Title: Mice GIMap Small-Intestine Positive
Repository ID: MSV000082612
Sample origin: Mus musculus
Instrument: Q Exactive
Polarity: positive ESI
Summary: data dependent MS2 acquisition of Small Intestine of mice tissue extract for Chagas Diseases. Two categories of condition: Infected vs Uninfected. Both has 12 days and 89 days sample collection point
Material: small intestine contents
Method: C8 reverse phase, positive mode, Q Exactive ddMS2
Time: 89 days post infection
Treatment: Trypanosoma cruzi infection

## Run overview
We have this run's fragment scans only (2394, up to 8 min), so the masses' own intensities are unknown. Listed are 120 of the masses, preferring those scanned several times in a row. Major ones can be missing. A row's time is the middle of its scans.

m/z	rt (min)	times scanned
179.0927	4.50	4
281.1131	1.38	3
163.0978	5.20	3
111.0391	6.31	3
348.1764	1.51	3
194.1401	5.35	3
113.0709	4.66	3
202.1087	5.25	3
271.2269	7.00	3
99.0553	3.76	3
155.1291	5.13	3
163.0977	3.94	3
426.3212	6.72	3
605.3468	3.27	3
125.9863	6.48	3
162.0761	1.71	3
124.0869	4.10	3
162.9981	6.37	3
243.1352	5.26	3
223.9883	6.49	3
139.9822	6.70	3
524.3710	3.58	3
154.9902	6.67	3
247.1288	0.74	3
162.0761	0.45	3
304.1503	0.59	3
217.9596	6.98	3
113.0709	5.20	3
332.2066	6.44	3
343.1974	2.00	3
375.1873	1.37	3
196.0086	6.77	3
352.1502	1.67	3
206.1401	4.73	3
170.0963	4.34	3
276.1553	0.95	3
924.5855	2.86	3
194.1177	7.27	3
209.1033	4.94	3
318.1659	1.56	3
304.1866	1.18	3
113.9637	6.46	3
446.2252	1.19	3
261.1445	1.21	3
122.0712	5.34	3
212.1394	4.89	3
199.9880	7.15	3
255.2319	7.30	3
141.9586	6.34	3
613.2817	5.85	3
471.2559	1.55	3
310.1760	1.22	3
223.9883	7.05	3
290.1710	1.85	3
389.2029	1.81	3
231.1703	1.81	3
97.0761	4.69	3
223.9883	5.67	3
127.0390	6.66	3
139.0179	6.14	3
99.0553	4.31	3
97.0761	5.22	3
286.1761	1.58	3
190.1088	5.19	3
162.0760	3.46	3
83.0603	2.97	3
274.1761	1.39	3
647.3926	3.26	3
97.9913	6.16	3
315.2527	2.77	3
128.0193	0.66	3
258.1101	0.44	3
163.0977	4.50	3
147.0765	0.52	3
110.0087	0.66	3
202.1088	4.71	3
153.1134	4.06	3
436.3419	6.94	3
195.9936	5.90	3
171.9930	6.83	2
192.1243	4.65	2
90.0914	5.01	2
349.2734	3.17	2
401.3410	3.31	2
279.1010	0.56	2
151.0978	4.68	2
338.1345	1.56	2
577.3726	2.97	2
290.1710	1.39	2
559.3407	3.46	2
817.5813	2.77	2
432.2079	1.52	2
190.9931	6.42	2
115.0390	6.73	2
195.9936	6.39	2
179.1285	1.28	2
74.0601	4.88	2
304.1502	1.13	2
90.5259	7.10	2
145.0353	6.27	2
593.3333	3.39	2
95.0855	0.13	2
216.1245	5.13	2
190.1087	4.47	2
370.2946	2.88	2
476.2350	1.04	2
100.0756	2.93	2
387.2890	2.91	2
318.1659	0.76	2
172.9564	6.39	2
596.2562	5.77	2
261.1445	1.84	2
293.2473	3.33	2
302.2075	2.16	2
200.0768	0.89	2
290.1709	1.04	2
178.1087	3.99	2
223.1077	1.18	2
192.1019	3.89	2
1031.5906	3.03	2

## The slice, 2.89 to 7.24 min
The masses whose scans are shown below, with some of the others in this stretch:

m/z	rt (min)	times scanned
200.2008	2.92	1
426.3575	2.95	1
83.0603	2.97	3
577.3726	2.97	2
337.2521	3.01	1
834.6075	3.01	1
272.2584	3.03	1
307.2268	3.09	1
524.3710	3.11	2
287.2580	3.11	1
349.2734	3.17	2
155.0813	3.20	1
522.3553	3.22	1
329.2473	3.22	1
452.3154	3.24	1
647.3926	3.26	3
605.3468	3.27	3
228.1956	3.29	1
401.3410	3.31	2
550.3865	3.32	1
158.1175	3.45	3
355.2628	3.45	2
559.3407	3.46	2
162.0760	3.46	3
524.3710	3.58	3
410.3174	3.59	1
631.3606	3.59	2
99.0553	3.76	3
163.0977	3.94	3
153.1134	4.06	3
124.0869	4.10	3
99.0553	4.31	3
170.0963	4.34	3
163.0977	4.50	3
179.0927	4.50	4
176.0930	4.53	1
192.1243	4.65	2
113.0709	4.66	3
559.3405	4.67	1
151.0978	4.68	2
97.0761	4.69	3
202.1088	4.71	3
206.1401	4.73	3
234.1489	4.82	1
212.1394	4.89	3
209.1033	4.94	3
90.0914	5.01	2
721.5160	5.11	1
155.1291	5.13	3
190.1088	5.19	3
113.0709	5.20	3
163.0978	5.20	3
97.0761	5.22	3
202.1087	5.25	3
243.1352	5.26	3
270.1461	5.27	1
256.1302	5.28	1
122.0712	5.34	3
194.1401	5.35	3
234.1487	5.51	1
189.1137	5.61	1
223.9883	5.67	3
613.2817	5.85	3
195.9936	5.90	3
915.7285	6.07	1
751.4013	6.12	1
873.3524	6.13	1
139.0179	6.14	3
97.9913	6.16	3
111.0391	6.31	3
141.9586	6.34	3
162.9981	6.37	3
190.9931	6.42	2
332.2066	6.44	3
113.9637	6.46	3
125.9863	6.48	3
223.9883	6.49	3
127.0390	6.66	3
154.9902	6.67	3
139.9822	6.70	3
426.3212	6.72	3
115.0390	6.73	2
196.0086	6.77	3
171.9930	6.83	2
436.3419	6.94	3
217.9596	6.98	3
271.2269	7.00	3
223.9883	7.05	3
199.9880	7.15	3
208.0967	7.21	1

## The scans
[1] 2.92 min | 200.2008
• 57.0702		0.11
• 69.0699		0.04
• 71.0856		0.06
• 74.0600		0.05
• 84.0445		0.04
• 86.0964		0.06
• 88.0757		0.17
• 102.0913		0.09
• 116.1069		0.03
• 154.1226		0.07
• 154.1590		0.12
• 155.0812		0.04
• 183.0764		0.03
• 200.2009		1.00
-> C12H26NO+; most likely C12H25NO as [M+H]+. No structure assigned.
Ranked candidates for C12H25NO [M+H]+: Dodecanamide, CCCCCCCCCCCC(N)=O: 44% | not listed: 56%
Assigned peaks: 57.0702 C4H9+ loss of C8H17NO | 69.0699 C5H9+ loss of C7H17NO | 71.0856 C5H11+ loss of C7H15NO | 74.0600 C3H8NO+ loss of C9H18 | 86.0964 C5H12N+ loss of C7H14O | 88.0757 C4H10NO+ loss of C8H16 | 102.0913 C5H12NO+ loss of C7H14 | 116.1069 C6H14NO+ loss of C6H12 | 154.1590 C10H20N+ loss of C2H6O | 200.2009 C12H26NO+ precursor

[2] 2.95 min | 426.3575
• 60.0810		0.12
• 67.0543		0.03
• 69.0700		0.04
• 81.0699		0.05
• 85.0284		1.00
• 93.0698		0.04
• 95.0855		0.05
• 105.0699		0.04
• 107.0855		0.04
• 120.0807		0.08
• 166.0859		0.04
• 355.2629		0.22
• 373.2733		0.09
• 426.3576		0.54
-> [M+H]+ of CAR 18:1, C25H47NO4 (rule-based lipid annotation). The chain is known only by its carbons and double bonds.
Assigned peaks: 60.0810 C3H10N+ | 81.0699 C6H9+ | 85.0284 C4H5O2+ | 93.0698 C7H9+ | 95.0855 C7H11+ | 120.0807 C8H10N+ | 166.0859 C9H12NO2+ | 426.3576 C25H48NO4+ precursor

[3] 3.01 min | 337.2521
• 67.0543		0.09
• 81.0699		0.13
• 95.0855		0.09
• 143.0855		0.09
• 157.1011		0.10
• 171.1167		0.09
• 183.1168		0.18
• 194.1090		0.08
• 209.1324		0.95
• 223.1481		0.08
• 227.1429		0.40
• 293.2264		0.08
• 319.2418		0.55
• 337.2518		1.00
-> Tentative composition C24H33O+.
Assigned peaks: 67.0543 C5H7+ | 81.0699 C6H9+ | 95.0855 C7H11+ | 143.0855 C11H11+ loss of C13H22O | 157.1011 C12H13+ loss of C12H20O | 171.1167 C13H15+ loss of C11H18O | 183.1168 C14H15+ loss of C10H18O | 209.1324 C16H17+ loss of C8H16O | 223.1481 C17H19+ loss of C7H14O | 227.1429 C16H19O+ loss of C8H14 | 293.2264 C22H29+ loss of C2H4O | 319.2418 C24H31+ loss of H2O | 337.2518 C24H33O+ precursor

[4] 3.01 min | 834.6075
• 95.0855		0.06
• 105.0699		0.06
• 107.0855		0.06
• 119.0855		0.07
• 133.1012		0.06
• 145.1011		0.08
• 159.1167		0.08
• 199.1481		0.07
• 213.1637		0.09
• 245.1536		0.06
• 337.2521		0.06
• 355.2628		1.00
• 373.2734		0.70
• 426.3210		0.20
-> [2M+NH4]+ of C24H40O5; probably cholic acid, CC(CCC(=O)O)C1CCC2C3C(O)CC4CC(O)CCC4(C)C3CC(O)C12C or a near isomer. Likely class: Steroids and steroid derivatives. Another ion of the same compound would help confirm this.
Assigned peaks: 95.0855 C7H11+ | 105.0699 C8H9+ | 107.0855 C8H11+ | 119.0855 C9H11+ | 133.1012 C10H13+ | 145.1011 C11H13+ | 159.1167 C12H15+ | 199.1481 C15H19+ | 213.1637 C16H21+ | 245.1536 C16H21O2+ | 337.2521 C24H33O+ | 355.2628 C24H35O2+ | 373.2734 C24H37O3+ | 426.3210 C24H44NO5+

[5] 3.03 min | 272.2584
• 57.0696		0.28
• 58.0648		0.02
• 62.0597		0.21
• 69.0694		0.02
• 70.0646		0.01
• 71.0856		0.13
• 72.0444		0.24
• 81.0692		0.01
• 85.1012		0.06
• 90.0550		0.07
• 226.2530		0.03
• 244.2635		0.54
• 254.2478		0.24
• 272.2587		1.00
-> C16H34NO2+; most likely C16H33NO2 as [M+H]+. No structure assigned.
Assigned peaks: 57.0696 C4H9+ | 62.0597 C2H8NO+ | 71.0856 C5H11+ | 72.0444 C3H6NO+ | 85.1012 C6H13+ loss of C10H21NO2 | 90.0550 C3H8NO2+ loss of C13H26 | 226.2530 C15H32N+ loss of CH2O2 | 244.2635 C15H34NO+ loss of CO | 254.2478 C16H32NO+ loss of H2O | 272.2587 C16H34NO2+ precursor

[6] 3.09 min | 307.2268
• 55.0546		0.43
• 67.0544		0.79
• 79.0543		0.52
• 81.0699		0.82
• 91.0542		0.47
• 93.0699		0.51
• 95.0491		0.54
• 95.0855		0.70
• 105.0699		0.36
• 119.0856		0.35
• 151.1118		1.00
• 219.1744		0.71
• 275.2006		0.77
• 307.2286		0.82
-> Ion formula C19H31O3+; adduct and structure open.
Assigned peaks: 55.0546 C4H7+ | 67.0544 C5H7+ | 79.0543 C6H7+ | 81.0699 C6H9+ | 91.0542 C7H7+ | 93.0699 C7H9+ | 95.0491 C6H7O+ | 95.0855 C7H11+ | 105.0699 C8H9+ | 119.0856 C9H11+ loss of C10H20O3 | 151.1118 C10H15O+ loss of C9H16O2 | 219.1744 C15H23O+ loss of C4H8O2 | 275.2006 C18H27O2+ loss of CH4O | 307.2286 C19H31O3+ precursor

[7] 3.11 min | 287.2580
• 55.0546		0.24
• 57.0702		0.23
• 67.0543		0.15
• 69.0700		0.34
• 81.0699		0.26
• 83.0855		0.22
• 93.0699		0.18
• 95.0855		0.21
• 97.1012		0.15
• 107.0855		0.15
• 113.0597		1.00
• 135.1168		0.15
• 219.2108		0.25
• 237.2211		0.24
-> Level 3: related to the [M+H]+ ion of 16-hydroxypalmitic acid, O=C(O)CCCCCCCCCCCCCCCO, with +CH2 (+14.0157 Da). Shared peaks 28, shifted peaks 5. Likely C17H34O3, observed as [M+H]+. Treat the relationship as a lead only.
Assigned peaks: 55.0546 C4H7+ | 57.0702 C4H9+ | 67.0543 C5H7+ | 69.0700 C5H9+ | 81.0699 C6H9+ | 83.0855 C6H11+ | 93.0699 C7H9+ | 95.0855 C7H11+ | 97.1012 C7H13+ loss of C10H22O3 | 107.0855 C8H11+ | 135.1168 C10H15+ | 219.2108 C16H27+ | 237.2211 C16H29O+

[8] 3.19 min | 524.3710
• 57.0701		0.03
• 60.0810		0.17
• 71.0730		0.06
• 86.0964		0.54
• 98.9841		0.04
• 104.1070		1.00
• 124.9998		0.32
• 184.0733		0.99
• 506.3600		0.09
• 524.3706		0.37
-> Fragments are those of a lysophosphatidylcholine. Mass fits LPC 18:0, C26H54NO7P, as [M+H]+.
Assigned peaks: 60.0810 C3H10N+ | 86.0964 C5H12N+ | 104.1070 C5H14NO+ | 124.9998 C2H6O4P+ | 184.0733 C5H15NO4P+ | 506.3600 C26H53NO6P+ loss of H2O | 524.3706 C26H55NO7P+ precursor

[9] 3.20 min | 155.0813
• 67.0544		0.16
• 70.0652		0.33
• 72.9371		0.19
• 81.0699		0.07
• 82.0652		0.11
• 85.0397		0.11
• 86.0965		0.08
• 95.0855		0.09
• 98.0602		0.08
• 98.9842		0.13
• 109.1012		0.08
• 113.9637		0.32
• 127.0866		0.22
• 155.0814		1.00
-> Ion formula C7H11N2O2+; adduct and structure open. Likely class: Carboxylic acids and derivatives.
Ranked candidates for C7H10N2O2 [M+H]+: Cyclo-prolylglycine, O=C1NCC(=O)N2CCCC12: 18% | not listed: 82%
Assigned peaks: 67.0544 C5H7+ loss of C2H4N2O2 | 70.0652 C4H8N+ loss of C3H3NO2 | 81.0699 C6H9+ loss of CH2N2O2 | 82.0652 C5H8N+ loss of C2H3NO2 | 85.0397 C3H5N2O+ loss of C4H6O | 98.0602 C5H8NO+ loss of C2H3NO | 127.0866 C6H11N2O+ loss of CO | 155.0814 C7H11N2O2+ precursor

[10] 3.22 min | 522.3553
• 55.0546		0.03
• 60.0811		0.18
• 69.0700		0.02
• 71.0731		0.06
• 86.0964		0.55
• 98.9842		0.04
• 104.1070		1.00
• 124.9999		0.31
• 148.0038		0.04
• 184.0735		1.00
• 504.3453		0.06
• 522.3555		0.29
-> lysophosphatidylcholine; LPC 18:1; C26H52NO7P; [M+H]+.
Assigned peaks: 60.0811 C3H10N+ | 86.0964 C5H12N+ | 104.1070 C5H14NO+ | 124.9999 C2H6O4P+ | 184.0735 C5H15NO4P+ | 504.3453 C26H51NO6P+ loss of H2O | 522.3555 C26H53NO7P+ precursor

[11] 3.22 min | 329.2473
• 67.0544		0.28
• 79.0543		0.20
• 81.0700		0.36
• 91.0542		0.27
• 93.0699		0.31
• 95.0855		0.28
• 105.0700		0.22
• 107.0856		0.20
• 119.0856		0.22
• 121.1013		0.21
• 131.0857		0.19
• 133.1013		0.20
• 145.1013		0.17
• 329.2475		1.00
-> Ion formula C22H33O2+; adduct and structure open. Likely class: Fatty Acyls.
Assigned peaks: 67.0544 C5H7+ | 79.0543 C6H7+ | 81.0700 C6H9+ | 91.0542 C7H7+ | 93.0699 C7H9+ | 95.0855 C7H11+ | 105.0700 C8H9+ | 107.0856 C8H11+ | 119.0856 C9H11+ | 121.1013 C9H13+ | 131.0857 C10H11+ loss of C12H22O2 | 133.1013 C10H13+ loss of C12H20O2 | 145.1013 C11H13+ loss of C11H20O2 | 329.2475 C22H33O2+ precursor

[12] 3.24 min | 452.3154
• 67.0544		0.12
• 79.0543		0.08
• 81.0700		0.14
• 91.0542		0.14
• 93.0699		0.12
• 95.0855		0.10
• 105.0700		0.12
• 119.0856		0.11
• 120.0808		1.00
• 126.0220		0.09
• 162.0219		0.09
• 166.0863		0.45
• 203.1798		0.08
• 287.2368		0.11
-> C29H42NO3+; most likely C29H41NO3 as [M+H]+. No structure assigned. Likely class: Carboxylic acids and derivatives.
Assigned peaks: 67.0544 C5H7+ | 79.0543 C6H7+ | 81.0700 C6H9+ | 91.0542 C7H7+ | 93.0699 C7H9+ | 95.0855 C7H11+ | 105.0700 C8H9+ | 119.0856 C9H11+ | 120.0808 C8H10N+ | 166.0863 C9H12NO2+ | 203.1798 C15H23+ | 287.2368 C20H31O+ loss of C9H11NO2

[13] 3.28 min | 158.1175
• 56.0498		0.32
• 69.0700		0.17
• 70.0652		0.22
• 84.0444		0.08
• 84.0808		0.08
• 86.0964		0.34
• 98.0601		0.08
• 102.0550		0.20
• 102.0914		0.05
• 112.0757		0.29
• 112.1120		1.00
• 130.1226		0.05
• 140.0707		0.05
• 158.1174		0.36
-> C8H16NO2+; most likely C8H15NO2 as [M+H]+. No structure assigned.
Ranked candidates for C8H15NO2 [M+H]+: 2-(ethenylamino)-4-methylpentanoic acid, C=CNC(CC(C)C)C(=O)O: 13% | 2-methyl-4-(2-methylpropyl)-1,3-oxazolidin-5-one, CC(C)CC1NC(C)OC1=O: 4% | not listed: 83%
Assigned peaks: 56.0498 C3H6N+ loss of C5H10O2 | 69.0700 C5H9+ loss of C3H7NO2 | 70.0652 C4H8N+ loss of C4H8O2 | 84.0444 C4H6NO+ loss of C4H10O | 84.0808 C5H10N+ loss of C3H6O2 | 86.0964 C5H12N+ loss of C3H4O2 | 98.0601 C5H8NO+ loss of C3H8O | 102.0550 C4H8NO2+ loss of C4H8 | 102.0914 C5H12NO+ loss of C3H4O | 112.0757 C6H10NO+ loss of C2H6O | 112.1120 C7H14N+ loss of CH2O2 | 130.1226 C7H16NO+ loss of CO | 158.1174 C8H16NO2+ precursor

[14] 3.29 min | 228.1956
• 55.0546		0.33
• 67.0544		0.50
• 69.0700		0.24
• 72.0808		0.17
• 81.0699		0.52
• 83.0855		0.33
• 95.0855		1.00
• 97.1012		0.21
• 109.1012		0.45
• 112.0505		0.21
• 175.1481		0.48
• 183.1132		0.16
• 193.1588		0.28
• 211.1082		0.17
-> Ion formula C13H26NO2+; adduct and structure open. Likely class: Fatty Acyls.
Assigned peaks: 55.0546 C4H7+ loss of C9H19NO2 | 67.0544 C5H7+ loss of C8H19NO2 | 69.0700 C5H9+ loss of C8H17NO2 | 72.0808 C4H10N+ loss of C9H16O2 | 81.0699 C6H9+ loss of C7H17NO2 | 83.0855 C6H11+ loss of C7H15NO2 | 95.0855 C7H11+ loss of C6H15NO2 | 97.1012 C7H13+ loss of C6H13NO2 | 109.1012 C8H13+ loss of C5H13NO2 | 175.1481 C13H19+ loss of 2 H2O + NH3 | 193.1588 C13H21O+ loss of H2O + NH3

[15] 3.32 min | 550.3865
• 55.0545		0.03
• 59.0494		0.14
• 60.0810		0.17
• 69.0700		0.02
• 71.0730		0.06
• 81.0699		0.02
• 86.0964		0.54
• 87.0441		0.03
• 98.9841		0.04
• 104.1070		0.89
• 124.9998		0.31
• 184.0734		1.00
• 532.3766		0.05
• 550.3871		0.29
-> lysophosphatidylcholine; LPC 20:1; C28H56NO7P; [M+H]+.
Assigned peaks: 59.0494 C3H7O+ | 60.0810 C3H10N+ | 86.0964 C5H12N+ | 104.1070 C5H14NO+ | 124.9998 C2H6O4P+ | 184.0734 C5H15NO4P+ | 532.3766 C28H55NO6P+ loss of H2O | 550.3871 C28H57NO7P+ precursor

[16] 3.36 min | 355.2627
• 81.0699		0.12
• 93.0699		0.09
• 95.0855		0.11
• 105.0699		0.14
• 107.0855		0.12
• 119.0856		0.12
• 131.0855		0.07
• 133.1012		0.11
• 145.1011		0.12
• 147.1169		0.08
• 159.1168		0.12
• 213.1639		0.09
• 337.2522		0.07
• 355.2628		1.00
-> Ion formula C24H35O2+; adduct and structure open. Likely class: Steroids and steroid derivatives.
Assigned peaks: 81.0699 C6H9+ | 93.0699 C7H9+ | 95.0855 C7H11+ | 105.0699 C8H9+ | 107.0855 C8H11+ | 119.0856 C9H11+ | 131.0855 C10H11+ | 133.1012 C10H13+ | 145.1011 C11H13+ | 147.1169 C11H15+ | 159.1168 C12H15+ loss of C12H20O2 | 213.1639 C16H21+ loss of C8H14O2 | 337.2522 C24H33O+ loss of H2O | 355.2628 C24H35O2+ precursor

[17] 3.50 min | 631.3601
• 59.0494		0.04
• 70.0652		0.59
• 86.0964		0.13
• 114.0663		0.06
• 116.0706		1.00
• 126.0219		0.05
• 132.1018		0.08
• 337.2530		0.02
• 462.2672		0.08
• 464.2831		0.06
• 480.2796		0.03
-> Fragments with one fitting formula: 132.1018 C6H14NO2+, 116.0706 C5H10NO2+, 114.0663 C4H8N3O+, 86.0964 C5H12N+, 70.0652 C4H8N+.

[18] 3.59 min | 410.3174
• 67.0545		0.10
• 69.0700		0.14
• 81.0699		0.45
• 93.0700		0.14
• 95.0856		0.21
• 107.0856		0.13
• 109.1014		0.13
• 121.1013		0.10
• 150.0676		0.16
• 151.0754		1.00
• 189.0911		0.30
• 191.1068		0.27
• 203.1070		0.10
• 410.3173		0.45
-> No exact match. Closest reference: delta-Tocotrienol, CC(C)=CCCC(C)=CCCC(C)=CCCC1(C)CCc2cc(O)cc(C)c2O1 ([M]+ 396.3023), shifted by +14.0157 (+CH2). 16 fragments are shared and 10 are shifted. That gives C28H42O2+. Likely change: one more CH2 (methylated form or homolog). The formula is firmer than the structure.
Assigned peaks: 69.0700 C5H9+ | 81.0699 C6H9+ | 93.0700 C7H9+ | 95.0856 C7H11+ | 107.0856 C8H11+ | 109.1014 C8H13+ | 121.1013 C9H13+ | 150.0676 C9H10O2+• | 151.0754 C9H11O2+ | 189.0911 C12H13O2+ | 191.1068 C12H15O2+ | 203.1070 C13H15O2+ | 410.3173 C28H42O2+ precursor

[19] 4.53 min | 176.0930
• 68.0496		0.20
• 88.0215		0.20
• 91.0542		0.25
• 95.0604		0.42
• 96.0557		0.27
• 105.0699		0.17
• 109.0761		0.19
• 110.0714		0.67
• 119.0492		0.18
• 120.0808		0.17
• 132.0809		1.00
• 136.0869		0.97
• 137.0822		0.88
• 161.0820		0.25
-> Ion formula C8H10N5+; adduct and structure open.
Assigned peaks: 68.0496 C4H6N+ loss of C4H4N4 | 95.0604 C5H7N2+ loss of C3H3N3 | 96.0557 C4H6N3+ loss of C4H4N2 | 109.0761 C6H9N2+ loss of C2HN3 | 110.0714 C5H8N3+ loss of C3H2N2 | 136.0869 C7H10N3+ loss of CN2 | 137.0822 C6H9N4+ loss of C2HN

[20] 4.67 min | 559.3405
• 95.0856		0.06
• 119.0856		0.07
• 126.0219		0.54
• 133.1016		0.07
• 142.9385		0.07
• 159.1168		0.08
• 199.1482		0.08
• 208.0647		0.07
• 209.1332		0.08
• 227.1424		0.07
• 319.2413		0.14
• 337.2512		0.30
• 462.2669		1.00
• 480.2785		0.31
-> Best formula C28H47NO7S as [M+NH4]+; not identified further.
Assigned peaks: 95.0856 C7H11+ | 119.0856 C9H11+ | 126.0219 C2H8NO3S+ | 133.1016 C10H13+ | 159.1168 C12H15+ | 199.1482 C15H19+ | 208.0647 C7H14NO4S+ | 209.1332 C16H17+ | 227.1424 C16H19O+ | 319.2413 C16H35N2O2S+ | 337.2512 C16H37N2O3S+ | 462.2669 C26H40NO4S+ | 480.2785 C26H42NO5S+

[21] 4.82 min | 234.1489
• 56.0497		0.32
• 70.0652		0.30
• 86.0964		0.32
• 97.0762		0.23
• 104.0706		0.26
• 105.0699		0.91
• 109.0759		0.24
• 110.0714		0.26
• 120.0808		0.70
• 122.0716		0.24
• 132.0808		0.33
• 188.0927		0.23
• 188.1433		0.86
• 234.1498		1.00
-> Ion formula C14H20NO2+; adduct and structure open.
Assigned peaks: 56.0497 C3H6N+ loss of C11H14O2 | 70.0652 C4H8N+ loss of C10H12O2 | 86.0964 C5H12N+ loss of C9H8O2 | 104.0706 C4H10NO2+ loss of C10H10 | 105.0699 C8H9+ loss of C6H11NO2 | 120.0808 C8H10N+ loss of C6H10O2 | 132.0808 C9H10N+ loss of C5H10O2 | 188.1433 C13H18N+ loss of CH2O2 | 234.1498 C14H20NO2+ precursor

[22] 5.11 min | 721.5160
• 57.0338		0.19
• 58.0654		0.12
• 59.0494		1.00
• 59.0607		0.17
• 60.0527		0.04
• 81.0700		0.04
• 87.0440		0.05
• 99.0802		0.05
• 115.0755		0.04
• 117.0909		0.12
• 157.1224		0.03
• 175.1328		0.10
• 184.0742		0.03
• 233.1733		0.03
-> Fragments with one fitting formula: 117.0909 C6H13O2+, 59.0607 C2H7N2+, 59.0494 C3H7O+, 58.0654 C3H8N+, 57.0338 C3H5O+.

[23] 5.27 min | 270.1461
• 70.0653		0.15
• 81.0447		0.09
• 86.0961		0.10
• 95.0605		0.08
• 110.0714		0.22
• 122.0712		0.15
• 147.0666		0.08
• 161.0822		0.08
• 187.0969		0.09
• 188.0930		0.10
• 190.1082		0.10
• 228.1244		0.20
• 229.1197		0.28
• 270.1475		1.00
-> Ion formula C13H16N7+; adduct and structure open. Another ion of the same compound would help confirm this.
Assigned peaks: 70.0653 C4H8N+ | 81.0447 C4H5N2+ loss of C9H11N5 | 86.0961 C5H12N+ loss of C8H4N6 | 95.0605 C5H7N2+ loss of C8H9N5 | 110.0714 C5H8N3+ loss of C8H8N4 | 122.0712 C6H8N3+ loss of C7H8N4 | 147.0666 C7H7N4+ loss of C6H9N3 | 161.0822 C8H9N4+ loss of C5H7N3 | 187.0969 C10H11N4+ loss of C3H5N3 | 188.0930 C9H10N5+ loss of C4H6N2 | 190.1082 C9H12N5+ loss of C4H4N2 | 228.1244 C12H14N5+ loss of CH2N2 | 229.1197 C11H13N6+ loss of C2H3N | 270.1475 C13H16N7+ precursor

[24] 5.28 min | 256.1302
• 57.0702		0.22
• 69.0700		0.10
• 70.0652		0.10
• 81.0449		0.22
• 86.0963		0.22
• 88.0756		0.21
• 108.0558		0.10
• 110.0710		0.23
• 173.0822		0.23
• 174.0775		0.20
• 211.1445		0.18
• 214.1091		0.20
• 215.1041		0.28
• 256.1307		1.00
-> Ion formula C12H14N7+; adduct and structure open. Another ion of the same compound would help confirm this.
Assigned peaks: 57.0702 C4H9+ loss of C8H5N7 | 69.0700 C5H9+ loss of C7H5N7 | 70.0652 C4H8N+ loss of C8H6N6 | 81.0449 C4H5N2+ loss of C8H9N5 | 108.0558 C5H6N3+ loss of C7H8N4 | 110.0710 C5H8N3+ loss of C7H6N4 | 173.0822 C9H9N4+ loss of C3H5N3 | 174.0775 C8H8N5+ loss of C4H6N2 | 214.1091 C11H12N5+ loss of CH2N2 | 215.1041 C10H11N6+ loss of C2H3N | 256.1307 C12H14N7+ precursor

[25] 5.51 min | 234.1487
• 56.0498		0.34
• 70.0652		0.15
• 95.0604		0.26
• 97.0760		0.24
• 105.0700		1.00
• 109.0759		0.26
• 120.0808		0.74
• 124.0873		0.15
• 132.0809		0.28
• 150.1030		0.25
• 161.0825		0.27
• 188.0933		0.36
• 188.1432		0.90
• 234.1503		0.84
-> Tentative composition C14H20NO2+. This spectrum alone may not be enough to confirm it.
Assigned peaks: 56.0498 C3H6N+ loss of C11H14O2 | 70.0652 C4H8N+ loss of C10H12O2 | 105.0700 C8H9+ loss of C6H11NO2 | 120.0808 C8H10N+ loss of C6H10O2 | 132.0809 C9H10N+ loss of C5H10O2 | 150.1030 C10H14O+• | 188.1432 C13H18N+ loss of CH2O2 | 234.1503 C14H20NO2+ precursor

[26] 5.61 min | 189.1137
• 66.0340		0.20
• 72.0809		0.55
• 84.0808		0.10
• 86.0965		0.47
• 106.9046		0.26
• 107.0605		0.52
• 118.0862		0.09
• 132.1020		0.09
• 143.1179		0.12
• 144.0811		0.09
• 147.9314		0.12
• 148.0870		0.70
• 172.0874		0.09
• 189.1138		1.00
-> Tentative composition C10H13N4+.
Assigned peaks: 66.0340 C4H4N+ loss of C6H9N3 | 72.0809 C4H10N+ loss of C6H3N3 | 84.0808 C5H10N+ loss of C5H3N3 | 107.0605 C6H7N2+ loss of C4H6N2 | 148.0870 C8H10N3+ loss of C2H3N | 172.0874 C10H10N3+ loss of NH3 | 189.1138 C10H13N4+ precursor

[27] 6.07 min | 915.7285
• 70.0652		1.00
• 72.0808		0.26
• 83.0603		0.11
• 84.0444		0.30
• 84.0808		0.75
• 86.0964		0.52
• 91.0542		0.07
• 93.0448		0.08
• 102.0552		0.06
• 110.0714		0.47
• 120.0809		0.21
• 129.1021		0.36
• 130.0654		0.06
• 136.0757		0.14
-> Fragments with one fitting formula: 136.0757 C8H10NO+, 130.0654 C9H8N+, 129.1021 C6H13N2O+, 120.0809 C8H10N+, 110.0714 C5H8N3+, 102.0552 C4H8NO2+, 93.0448 C5H5N2+, 91.0542 C7H7+, 86.0964 C5H12N+, 84.0808 C5H10N+, 84.0444 C4H6NO+, 83.0603 C4H7N2+, 72.0808 C4H10N+, 70.0652 C4H8N+.

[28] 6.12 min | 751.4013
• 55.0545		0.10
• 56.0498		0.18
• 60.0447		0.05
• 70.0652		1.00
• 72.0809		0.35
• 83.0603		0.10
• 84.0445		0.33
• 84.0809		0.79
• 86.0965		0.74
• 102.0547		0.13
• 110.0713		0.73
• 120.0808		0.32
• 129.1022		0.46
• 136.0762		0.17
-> Tentative formulas, best first: C38H59N2O13+ 0.20. Fragments with one fitting formula: 136.0762 C8H10NO+, 129.1022 C6H13N2O+, 120.0808 C8H10N+, 110.0713 C5H8N3+, 102.0547 C4H8NO2+, 86.0965 C5H12N+, 84.0809 C5H10N+, 84.0445 C4H6NO+, 83.0603 C4H7N2+, 72.0809 C4H10N+, 70.0652 C4H8N+, 60.0447 C2H6NO+, 56.0498 C3H6N+, 55.0545 C4H7+.

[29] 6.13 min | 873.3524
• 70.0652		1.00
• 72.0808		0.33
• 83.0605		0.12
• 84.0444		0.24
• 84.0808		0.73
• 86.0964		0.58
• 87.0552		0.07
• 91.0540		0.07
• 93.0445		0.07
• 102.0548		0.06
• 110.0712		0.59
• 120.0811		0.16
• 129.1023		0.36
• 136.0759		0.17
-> Fragments with one fitting formula: 136.0759 C8H10NO+, 129.1023 C6H13N2O+, 120.0811 C8H10N+, 110.0712 C5H8N3+, 102.0548 C4H8NO2+, 93.0445 C5H5N2+, 91.0540 C7H7+, 87.0552 C3H7N2O+, 86.0964 C5H12N+, 84.0808 C5H10N+, 84.0444 C4H6NO+, 83.0605 C4H7N2+, 72.0808 C4H10N+, 70.0652 C4H8N+.

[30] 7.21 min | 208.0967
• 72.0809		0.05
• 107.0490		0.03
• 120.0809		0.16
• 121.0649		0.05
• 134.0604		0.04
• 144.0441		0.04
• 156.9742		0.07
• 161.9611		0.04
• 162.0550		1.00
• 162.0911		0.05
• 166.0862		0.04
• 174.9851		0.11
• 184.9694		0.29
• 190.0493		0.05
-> C11H14NO3+; most likely C11H13NO3 as [M+H]+. No structure assigned.
Ranked candidates for C11H13NO3 [M+H]+: N-acetylphenylalanine, CC(=O)NC(Cc1ccccc1)C(=O)O: 49% | ethyl 2-acetamidobenzoate, CCOC(=O)c1ccccc1NC(C)=O: 4% | not listed: 47%
Assigned peaks: 72.0809 C4H10N+ loss of C7H4O3 | 120.0809 C8H10N+ loss of C3H4O3 | 121.0649 C8H9O+ loss of C3H5NO2 | 134.0604 C8H8NO+ loss of C3H6O2 | 162.0550 C9H8NO2+ loss of C2H6O | 162.0911 C10H12NO+ loss of CH2O2 | 166.0862 C9H12NO2+ loss of C2H2O

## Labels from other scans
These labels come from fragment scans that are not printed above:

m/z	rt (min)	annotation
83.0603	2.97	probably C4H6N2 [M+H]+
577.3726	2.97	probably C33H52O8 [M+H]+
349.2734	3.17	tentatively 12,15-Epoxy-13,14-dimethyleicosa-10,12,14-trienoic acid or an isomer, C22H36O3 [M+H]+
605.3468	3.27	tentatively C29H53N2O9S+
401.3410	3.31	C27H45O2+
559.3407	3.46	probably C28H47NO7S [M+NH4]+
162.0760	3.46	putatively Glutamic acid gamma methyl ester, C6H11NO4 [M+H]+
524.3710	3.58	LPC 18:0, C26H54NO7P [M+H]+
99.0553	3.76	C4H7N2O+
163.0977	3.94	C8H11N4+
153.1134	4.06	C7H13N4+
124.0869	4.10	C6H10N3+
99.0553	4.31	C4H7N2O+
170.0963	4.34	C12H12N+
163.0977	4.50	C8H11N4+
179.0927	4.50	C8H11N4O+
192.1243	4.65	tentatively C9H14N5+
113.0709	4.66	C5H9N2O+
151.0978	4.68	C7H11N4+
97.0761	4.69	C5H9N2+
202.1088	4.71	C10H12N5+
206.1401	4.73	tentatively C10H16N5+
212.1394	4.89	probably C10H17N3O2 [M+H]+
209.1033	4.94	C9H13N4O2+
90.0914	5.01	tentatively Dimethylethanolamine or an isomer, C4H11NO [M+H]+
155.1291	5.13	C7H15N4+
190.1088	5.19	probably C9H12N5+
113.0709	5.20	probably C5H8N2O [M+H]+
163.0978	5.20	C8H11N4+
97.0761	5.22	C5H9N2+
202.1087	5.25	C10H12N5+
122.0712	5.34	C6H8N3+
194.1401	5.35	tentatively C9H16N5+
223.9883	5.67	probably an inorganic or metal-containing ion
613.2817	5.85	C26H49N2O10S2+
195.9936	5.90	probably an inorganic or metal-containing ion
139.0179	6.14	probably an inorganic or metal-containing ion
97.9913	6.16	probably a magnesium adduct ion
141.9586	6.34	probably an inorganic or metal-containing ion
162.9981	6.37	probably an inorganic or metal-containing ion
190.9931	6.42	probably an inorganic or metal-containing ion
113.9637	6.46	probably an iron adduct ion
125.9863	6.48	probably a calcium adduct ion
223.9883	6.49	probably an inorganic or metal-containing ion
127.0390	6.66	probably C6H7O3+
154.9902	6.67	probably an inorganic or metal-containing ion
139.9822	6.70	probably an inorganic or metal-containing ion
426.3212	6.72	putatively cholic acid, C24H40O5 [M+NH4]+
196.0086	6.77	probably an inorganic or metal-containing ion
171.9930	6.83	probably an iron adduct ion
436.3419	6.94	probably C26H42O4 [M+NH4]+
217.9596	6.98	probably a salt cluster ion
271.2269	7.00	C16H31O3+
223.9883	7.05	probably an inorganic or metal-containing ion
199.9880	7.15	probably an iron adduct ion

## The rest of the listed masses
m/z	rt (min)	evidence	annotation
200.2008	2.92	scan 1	probably C12H25NO [M+H]+
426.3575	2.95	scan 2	CAR 18:1, C25H47NO4 [M+H]+
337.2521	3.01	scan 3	tentatively C24H33O+
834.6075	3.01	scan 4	likely cholic acid or an isomer, C24H40O5 [2M+NH4]+
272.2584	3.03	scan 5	probably C16H33NO2 [M+H]+
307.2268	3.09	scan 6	C19H31O3+
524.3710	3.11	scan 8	LPC 18:0, C26H54NO7P [M+H]+
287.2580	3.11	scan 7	probably C17H34O3 [M+H]+
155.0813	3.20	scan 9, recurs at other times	C7H11N2O2+ (perhaps background, or a peak's tail)
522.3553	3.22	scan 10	LPC 18:1, C26H52NO7P [M+H]+
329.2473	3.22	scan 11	C22H33O2+
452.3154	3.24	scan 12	probably C29H41NO3 [M+H]+
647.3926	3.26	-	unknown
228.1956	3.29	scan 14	C13H26NO2+
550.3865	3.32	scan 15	LPC 20:1, C28H56NO7P [M+H]+
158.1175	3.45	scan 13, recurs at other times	probably C8H15NO2 [M+H]+ (perhaps background, or a peak's tail)
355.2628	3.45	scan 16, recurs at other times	C24H35O2+ (perhaps background, or a peak's tail)
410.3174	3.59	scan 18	C28H42O2+
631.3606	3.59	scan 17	unknown
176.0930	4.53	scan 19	C8H10N5+
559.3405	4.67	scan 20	probably C28H47NO7S [M+NH4]+
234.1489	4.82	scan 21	C14H20NO2+
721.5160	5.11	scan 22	unknown
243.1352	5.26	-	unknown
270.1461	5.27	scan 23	probably C13H16N7+
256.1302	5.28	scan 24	probably C12H14N7+
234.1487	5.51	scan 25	tentatively C14H20NO2+
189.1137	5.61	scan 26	tentatively C10H13N4+
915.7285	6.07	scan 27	unknown
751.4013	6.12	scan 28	unknown
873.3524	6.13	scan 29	unknown
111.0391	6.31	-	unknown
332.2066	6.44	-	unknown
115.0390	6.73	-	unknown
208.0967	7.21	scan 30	probably C11H13NO3 [M+H]+